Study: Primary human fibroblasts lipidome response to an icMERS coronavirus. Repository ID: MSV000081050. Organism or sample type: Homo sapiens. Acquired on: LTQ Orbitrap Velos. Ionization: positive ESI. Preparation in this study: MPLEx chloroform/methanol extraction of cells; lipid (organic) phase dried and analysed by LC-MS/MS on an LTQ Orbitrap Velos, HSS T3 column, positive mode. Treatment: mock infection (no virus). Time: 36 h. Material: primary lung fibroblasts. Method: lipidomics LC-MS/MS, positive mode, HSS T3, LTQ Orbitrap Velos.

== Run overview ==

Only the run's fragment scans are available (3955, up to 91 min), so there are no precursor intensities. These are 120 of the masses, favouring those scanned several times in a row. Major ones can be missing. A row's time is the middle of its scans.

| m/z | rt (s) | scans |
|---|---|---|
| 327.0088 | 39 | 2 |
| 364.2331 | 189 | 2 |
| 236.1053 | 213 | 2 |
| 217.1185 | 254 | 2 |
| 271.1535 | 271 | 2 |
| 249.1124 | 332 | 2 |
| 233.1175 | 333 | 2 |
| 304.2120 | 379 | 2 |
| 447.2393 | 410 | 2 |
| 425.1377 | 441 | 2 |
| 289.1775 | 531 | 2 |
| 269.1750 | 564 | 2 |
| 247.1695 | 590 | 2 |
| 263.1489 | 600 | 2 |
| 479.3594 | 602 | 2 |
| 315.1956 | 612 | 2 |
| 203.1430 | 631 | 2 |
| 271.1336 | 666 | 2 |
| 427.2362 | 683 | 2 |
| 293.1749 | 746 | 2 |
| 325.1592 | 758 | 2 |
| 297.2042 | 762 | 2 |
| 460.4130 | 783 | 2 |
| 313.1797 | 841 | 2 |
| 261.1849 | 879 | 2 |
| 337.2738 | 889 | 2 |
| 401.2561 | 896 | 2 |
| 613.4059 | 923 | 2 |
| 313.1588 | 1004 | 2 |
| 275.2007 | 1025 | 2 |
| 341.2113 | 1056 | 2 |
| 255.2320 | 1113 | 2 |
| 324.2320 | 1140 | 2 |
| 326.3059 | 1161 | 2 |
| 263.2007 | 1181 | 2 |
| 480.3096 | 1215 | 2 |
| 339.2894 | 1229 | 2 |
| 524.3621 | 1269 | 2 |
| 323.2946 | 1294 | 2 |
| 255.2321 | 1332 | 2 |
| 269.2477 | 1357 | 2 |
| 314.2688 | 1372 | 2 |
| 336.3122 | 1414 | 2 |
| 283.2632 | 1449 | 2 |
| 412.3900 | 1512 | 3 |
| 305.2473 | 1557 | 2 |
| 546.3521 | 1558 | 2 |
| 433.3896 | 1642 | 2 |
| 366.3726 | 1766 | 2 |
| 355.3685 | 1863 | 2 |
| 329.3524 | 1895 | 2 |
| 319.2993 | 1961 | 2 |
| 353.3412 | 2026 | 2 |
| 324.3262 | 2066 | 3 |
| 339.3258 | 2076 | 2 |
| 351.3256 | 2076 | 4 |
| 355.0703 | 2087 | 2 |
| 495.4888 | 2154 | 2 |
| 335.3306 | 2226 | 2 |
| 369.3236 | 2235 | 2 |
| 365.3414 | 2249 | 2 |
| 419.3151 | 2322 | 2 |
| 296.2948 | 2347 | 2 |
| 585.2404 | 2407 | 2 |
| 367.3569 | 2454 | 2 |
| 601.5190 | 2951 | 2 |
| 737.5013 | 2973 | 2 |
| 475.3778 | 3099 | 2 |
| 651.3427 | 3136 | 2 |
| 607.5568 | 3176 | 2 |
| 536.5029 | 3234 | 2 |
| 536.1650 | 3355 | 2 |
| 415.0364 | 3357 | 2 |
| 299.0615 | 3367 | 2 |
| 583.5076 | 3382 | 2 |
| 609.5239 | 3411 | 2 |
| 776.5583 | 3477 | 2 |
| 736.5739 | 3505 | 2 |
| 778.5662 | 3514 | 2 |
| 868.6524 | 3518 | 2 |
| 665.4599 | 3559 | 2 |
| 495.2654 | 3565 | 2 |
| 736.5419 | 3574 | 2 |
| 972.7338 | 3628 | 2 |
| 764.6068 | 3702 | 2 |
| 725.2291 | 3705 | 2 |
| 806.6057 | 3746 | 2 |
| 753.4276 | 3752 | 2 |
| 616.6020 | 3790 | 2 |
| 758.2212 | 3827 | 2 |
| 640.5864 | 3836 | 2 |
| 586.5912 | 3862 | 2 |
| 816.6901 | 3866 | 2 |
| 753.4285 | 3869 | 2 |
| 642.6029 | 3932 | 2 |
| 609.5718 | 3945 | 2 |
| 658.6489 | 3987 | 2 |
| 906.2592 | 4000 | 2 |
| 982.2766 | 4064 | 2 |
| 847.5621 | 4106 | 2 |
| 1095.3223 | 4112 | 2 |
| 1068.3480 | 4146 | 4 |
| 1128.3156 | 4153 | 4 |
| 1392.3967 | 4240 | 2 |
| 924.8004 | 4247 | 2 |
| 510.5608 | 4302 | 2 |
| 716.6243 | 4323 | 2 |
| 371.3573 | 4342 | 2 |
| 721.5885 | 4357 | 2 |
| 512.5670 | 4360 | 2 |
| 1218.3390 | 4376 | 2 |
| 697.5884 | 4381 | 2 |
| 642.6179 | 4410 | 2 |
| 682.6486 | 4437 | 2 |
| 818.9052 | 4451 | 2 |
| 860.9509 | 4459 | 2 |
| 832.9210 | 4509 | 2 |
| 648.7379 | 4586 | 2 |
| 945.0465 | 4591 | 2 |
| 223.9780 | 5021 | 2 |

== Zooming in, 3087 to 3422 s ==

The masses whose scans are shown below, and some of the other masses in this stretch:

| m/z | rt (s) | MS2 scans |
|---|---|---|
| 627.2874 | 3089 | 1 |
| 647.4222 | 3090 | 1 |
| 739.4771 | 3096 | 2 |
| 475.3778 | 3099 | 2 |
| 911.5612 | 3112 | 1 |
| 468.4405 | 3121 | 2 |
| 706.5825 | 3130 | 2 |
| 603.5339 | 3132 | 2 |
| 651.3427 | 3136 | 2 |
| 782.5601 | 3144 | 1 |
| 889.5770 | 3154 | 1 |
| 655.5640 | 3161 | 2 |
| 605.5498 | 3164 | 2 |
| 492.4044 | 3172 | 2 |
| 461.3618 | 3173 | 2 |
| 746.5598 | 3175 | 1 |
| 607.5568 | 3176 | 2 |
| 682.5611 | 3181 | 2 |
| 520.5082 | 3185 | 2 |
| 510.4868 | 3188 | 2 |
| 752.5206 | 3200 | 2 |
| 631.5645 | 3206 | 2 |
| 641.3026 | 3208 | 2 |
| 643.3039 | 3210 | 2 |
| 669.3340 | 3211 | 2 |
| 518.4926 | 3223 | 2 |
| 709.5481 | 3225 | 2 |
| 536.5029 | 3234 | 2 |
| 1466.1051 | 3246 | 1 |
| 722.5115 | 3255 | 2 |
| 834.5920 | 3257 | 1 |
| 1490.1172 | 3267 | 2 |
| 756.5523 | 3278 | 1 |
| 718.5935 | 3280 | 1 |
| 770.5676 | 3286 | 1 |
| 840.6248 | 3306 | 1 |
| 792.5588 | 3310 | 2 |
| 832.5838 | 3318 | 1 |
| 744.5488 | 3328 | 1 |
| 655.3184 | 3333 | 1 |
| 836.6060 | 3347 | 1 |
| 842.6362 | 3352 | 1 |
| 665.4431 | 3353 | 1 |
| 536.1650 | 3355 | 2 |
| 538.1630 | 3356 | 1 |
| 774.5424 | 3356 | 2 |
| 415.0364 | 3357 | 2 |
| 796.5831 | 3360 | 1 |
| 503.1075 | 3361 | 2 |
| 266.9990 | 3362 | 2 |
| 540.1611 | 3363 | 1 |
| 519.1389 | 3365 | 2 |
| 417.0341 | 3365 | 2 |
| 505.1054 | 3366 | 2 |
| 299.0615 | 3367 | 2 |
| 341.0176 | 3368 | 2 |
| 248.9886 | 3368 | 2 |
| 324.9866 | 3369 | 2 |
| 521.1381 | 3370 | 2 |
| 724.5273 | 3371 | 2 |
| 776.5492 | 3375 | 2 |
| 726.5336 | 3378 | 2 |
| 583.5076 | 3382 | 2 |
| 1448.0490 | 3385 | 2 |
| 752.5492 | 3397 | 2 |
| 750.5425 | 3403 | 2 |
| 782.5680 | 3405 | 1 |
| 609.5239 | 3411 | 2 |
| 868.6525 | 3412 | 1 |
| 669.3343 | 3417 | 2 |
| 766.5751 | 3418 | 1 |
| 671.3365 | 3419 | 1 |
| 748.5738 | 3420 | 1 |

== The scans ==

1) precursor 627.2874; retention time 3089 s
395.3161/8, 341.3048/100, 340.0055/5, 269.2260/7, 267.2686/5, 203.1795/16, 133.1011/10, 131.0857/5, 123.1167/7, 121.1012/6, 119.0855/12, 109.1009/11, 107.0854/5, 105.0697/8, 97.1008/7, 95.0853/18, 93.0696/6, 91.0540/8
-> Candidate ion formulas, none certain: C27H47O16+ 0.52. If right, neutral C27H46O16, [M+H]+. Under C27H47O16+: assigned product ions: 341.3048 C21H41O3+, 203.1795 C15H23+, 133.1011 C10H13+, 119.0855 C9H11+, 109.1009 C8H13+, 95.0853 C7H11+.

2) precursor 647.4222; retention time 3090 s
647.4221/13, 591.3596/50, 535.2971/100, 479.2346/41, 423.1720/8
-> Precursor loses C4H8 to 591.3596. Candidate ion formulas, none certain: C41H60O4P+ 0.46; C31H59N4O10+ 0.12.

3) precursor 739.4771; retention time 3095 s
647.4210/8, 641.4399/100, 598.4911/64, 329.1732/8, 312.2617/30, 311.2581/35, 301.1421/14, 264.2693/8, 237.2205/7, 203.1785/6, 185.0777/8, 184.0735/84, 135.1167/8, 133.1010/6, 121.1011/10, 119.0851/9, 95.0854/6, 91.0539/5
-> Small ions: 135.1167 C10H15+, 133.1010 C10H13+, 121.1011 C9H13+, 119.0851 C9H11+, 95.0854 C7H11+.

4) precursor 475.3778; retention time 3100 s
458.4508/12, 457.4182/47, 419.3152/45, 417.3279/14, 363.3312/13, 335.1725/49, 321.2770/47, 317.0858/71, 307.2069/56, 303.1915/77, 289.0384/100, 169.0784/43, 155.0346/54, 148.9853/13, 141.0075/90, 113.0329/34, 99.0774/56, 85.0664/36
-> Precursor loses C4H8 to 419.3152. The ion is C30H51O4+. A better scan would help confirm this. Much of the strong signal is not assigned to this ion.

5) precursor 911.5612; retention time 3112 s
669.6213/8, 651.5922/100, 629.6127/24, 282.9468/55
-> Probably PI 38:3, C47H85O13P, as [M+Na]+. A better scan would help confirm this. (p = 0.84)

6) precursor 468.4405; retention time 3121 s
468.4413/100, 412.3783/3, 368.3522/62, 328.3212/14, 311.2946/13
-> Assigned ions: 412.3783 C25H50NO3+, 368.3522 C23H46NO2+, 328.3212 C20H42NO2+, 311.2946 C20H39O2+. Tentatively CCCCCCCCCCCCCCCCCC(=O)OCCN1C(C)(C)CC(O)CC1(C)C or a related isomer (C29H57NO3, [M+H]+). (p = 0.57) Class: Fatty Acyls.

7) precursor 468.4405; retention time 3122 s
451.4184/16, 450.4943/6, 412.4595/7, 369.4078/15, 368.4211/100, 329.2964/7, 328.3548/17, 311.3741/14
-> The ion is C29H58NO3+. A better scan would help confirm this.

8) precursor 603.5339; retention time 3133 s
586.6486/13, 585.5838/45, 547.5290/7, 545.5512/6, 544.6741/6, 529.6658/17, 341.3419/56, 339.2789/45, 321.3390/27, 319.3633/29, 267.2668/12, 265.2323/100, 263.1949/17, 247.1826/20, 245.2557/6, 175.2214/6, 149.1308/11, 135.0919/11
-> Ion formula probably C39H71O4+.

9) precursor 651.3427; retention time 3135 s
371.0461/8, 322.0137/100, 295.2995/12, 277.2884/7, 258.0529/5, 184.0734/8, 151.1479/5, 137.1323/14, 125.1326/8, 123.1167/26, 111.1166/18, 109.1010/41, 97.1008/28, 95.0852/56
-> Small ions: 123.1167 C9H15+, 111.1166 C8H15+, 109.1010 C8H13+, 97.1008 C7H13+, 95.0852 C7H11+. Candidate ion formulas, none certain: C40H47N2O6+ 0.15.

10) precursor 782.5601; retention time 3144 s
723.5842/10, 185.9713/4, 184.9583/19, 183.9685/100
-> Ion formula probably C44H79NO8P+. What was isolated is the M+2 isotope of that ion.

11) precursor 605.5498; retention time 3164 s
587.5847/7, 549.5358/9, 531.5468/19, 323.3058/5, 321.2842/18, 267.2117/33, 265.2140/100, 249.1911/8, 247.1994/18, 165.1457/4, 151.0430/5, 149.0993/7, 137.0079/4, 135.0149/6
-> The ion is C39H73O4+. A better scan would help confirm this.

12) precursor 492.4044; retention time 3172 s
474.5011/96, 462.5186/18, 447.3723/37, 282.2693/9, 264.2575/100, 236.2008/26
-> Ion formula probably C30H54NO4+. A better scan would help confirm this. Much of the strong signal is not assigned to this ion.

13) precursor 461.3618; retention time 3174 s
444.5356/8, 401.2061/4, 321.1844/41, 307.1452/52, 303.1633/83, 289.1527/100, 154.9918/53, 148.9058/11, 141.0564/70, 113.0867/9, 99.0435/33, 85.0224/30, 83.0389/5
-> The ion is C29H49O4+. A better scan would help confirm this. Much of the strong signal is not assigned to this ion.

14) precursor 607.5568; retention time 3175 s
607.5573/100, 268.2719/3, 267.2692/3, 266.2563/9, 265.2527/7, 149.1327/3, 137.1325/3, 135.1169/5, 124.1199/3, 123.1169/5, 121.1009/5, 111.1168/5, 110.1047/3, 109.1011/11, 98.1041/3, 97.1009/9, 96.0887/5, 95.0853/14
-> Ion formula probably C39H73O4+. What was isolated is the M+2 isotope of that ion. (p = 0.56)

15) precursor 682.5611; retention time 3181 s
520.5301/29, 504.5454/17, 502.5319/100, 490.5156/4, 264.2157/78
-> The ion is C40H76NO7+. A better scan would help confirm this.

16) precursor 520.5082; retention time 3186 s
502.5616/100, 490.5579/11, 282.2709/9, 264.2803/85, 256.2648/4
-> The ion is C34H66NO2+. A better scan would help confirm this. Much of the strong signal is not assigned to this ion.

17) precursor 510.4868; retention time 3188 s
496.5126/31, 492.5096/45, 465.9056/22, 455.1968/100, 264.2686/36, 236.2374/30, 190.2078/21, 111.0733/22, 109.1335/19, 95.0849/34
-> Peaks explained: 264.2686 C18H34N+, 236.2374 C16H30N+, 95.0849 C7H11+. Ion formula probably C32H64NO3+.

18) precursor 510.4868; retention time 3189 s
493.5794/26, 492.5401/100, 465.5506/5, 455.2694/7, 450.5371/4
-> Ion formula probably C32H64NO3+. A better scan would help confirm this. Much of the strong signal is not assigned to this ion.

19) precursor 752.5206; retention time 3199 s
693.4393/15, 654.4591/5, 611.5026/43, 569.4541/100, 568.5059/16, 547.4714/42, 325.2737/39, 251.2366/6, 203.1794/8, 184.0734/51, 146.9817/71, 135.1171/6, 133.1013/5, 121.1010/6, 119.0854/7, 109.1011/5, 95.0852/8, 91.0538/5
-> Precursor loses C2H8NO4P to 611.5026. Ion formula probably C40H76NNaO8P+. (p = 0.54)

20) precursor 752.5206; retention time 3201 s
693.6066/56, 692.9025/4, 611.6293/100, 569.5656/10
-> Ion formula probably C40H76NNaO8P+. Another ion of the same compound would help confirm this. Much of the strong signal is not assigned to this ion.

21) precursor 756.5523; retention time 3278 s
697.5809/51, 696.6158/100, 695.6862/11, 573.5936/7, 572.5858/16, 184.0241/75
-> Ion formula probably C42H79NO8P+.

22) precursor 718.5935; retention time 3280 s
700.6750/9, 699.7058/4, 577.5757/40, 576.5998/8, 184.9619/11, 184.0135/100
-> Precursor loses C2H8NO4P to 577.5757. A weak lead: PE-Cer 38:1;O2, C40H81N2O6P, [M+H]+. What was isolated is the M+1 isotope of that ion. (p = 0.64)

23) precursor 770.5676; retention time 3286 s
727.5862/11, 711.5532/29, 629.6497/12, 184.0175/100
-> Ion formula probably C43H81NO8P+. A better scan would help confirm this.

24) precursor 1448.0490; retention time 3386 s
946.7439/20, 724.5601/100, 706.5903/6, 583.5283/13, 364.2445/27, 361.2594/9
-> The ion is C82H149N2O14P2+. Another ion of the same compound would help confirm this. Much of the strong signal is not assigned to this ion.

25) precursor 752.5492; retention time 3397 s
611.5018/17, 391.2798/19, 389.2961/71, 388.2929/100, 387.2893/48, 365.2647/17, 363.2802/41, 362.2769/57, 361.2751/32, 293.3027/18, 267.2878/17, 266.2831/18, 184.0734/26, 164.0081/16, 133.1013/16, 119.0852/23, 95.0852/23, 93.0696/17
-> Ion formula probably C43H77NO7P+. What was isolated is the M+2 isotope of that ion. (p = 0.63)

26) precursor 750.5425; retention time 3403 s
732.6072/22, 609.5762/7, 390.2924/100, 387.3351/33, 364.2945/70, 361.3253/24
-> The ion is C43H77NO7P+. (p = 0.98) Class: Glycerophospholipids. A better scan would help confirm this.

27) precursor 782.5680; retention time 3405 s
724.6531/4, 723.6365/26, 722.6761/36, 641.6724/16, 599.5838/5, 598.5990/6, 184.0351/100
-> Ion formula probably C44H81NO8P+.

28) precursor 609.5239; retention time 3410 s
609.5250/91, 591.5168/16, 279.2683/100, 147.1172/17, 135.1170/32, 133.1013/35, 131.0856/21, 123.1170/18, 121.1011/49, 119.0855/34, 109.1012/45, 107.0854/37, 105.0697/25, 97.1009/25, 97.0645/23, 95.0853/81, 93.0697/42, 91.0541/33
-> Ion formula probably C41H69O3+. Another ion of the same compound would help confirm this. (p = 0.70)

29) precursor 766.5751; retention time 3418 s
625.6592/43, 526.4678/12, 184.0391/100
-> Ion formula probably C44H81NO7P+. (p = 0.86) Class: Glycerophospholipids.

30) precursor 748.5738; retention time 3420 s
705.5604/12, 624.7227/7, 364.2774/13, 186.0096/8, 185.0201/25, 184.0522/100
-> Candidate ion formulas, none certain: C41H84NO6P2+ 0.10.

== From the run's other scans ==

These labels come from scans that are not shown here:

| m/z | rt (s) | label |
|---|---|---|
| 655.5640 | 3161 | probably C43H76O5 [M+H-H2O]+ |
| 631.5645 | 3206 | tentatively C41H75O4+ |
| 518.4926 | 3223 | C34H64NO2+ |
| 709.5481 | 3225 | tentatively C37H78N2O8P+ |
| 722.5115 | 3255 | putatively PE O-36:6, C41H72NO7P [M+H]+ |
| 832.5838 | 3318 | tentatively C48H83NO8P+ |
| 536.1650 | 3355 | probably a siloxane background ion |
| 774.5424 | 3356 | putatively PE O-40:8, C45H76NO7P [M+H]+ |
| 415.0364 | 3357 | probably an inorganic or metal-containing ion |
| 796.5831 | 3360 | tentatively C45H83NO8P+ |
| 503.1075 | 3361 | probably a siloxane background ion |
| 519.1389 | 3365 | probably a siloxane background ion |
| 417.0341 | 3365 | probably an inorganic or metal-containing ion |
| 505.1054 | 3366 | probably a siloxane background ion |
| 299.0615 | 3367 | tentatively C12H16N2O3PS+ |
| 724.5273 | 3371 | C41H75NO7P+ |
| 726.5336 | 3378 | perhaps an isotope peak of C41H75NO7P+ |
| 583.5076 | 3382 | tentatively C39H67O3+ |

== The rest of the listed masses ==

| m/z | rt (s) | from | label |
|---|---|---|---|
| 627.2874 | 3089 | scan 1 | unknown |
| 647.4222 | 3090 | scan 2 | unknown |
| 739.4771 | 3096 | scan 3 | unknown |
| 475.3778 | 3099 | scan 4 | probably C30H51O4+ (the spectrum may be mixed) |
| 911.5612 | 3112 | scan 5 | likely PI 38:3, C47H85O13P [M+Na]+ |
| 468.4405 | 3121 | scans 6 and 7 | tentatively CCCCCCCCCCCCCCCCCC(=O)OCCN1C(C)(C)CC(O)CC1(C)C or an isomer, C29H57NO3 [M+H]+, usually a lab contaminant |
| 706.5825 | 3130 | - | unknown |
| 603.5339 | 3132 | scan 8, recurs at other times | tentatively C39H71O4+ (perhaps background, or a peak's tail) |
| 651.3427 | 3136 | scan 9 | unknown |
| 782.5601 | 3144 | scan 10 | perhaps an isotope peak of C44H79NO8P+ |
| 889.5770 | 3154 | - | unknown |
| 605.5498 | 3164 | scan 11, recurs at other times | probably C39H73O4+ (perhaps background, or a peak's tail) |
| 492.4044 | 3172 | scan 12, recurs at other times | tentatively C30H54NO4+ (the spectrum may be mixed) (perhaps background, or a peak's tail) |
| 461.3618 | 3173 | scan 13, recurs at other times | probably C29H49O4+ (the spectrum may be mixed) (perhaps background, or a peak's tail) |
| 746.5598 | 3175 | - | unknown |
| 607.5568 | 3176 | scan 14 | perhaps an isotope peak of C39H73O4+ |
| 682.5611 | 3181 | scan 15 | probably C40H76NO7+ |
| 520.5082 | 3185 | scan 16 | probably C34H66NO2+ (the spectrum may be mixed) |
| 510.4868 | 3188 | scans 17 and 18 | tentatively C32H64NO3+ |
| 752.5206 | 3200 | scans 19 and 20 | tentatively C40H76NNaO8P+ |
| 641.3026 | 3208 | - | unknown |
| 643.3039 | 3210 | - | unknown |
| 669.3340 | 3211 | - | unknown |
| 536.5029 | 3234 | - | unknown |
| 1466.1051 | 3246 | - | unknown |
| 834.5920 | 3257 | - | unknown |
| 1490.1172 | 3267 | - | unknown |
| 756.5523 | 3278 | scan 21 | tentatively C42H79NO8P+ |
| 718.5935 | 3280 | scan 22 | perhaps an isotope peak of C40H82N2O6P+ |
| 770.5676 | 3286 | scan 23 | tentatively C43H81NO8P+ |
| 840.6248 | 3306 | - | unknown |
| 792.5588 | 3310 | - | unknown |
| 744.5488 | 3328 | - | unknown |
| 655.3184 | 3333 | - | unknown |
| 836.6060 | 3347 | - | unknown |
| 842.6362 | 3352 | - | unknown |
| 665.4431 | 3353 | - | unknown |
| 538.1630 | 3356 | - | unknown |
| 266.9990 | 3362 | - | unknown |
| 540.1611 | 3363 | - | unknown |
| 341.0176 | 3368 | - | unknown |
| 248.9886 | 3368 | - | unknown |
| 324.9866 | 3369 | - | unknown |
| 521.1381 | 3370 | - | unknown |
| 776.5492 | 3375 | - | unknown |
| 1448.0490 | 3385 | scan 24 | probably C82H149N2O14P2+ (the spectrum may be mixed) |
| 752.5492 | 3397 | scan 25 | perhaps an isotope peak of C43H77NO7P+ |
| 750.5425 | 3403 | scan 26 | probably C43H77NO7P+ |
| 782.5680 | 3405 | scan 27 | tentatively C44H81NO8P+ |
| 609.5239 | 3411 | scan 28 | tentatively C41H69O3+ |
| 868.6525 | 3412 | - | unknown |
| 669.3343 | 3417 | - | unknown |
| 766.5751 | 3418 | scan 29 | tentatively C44H81NO7P+ |
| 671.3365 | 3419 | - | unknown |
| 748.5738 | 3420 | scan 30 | unknown |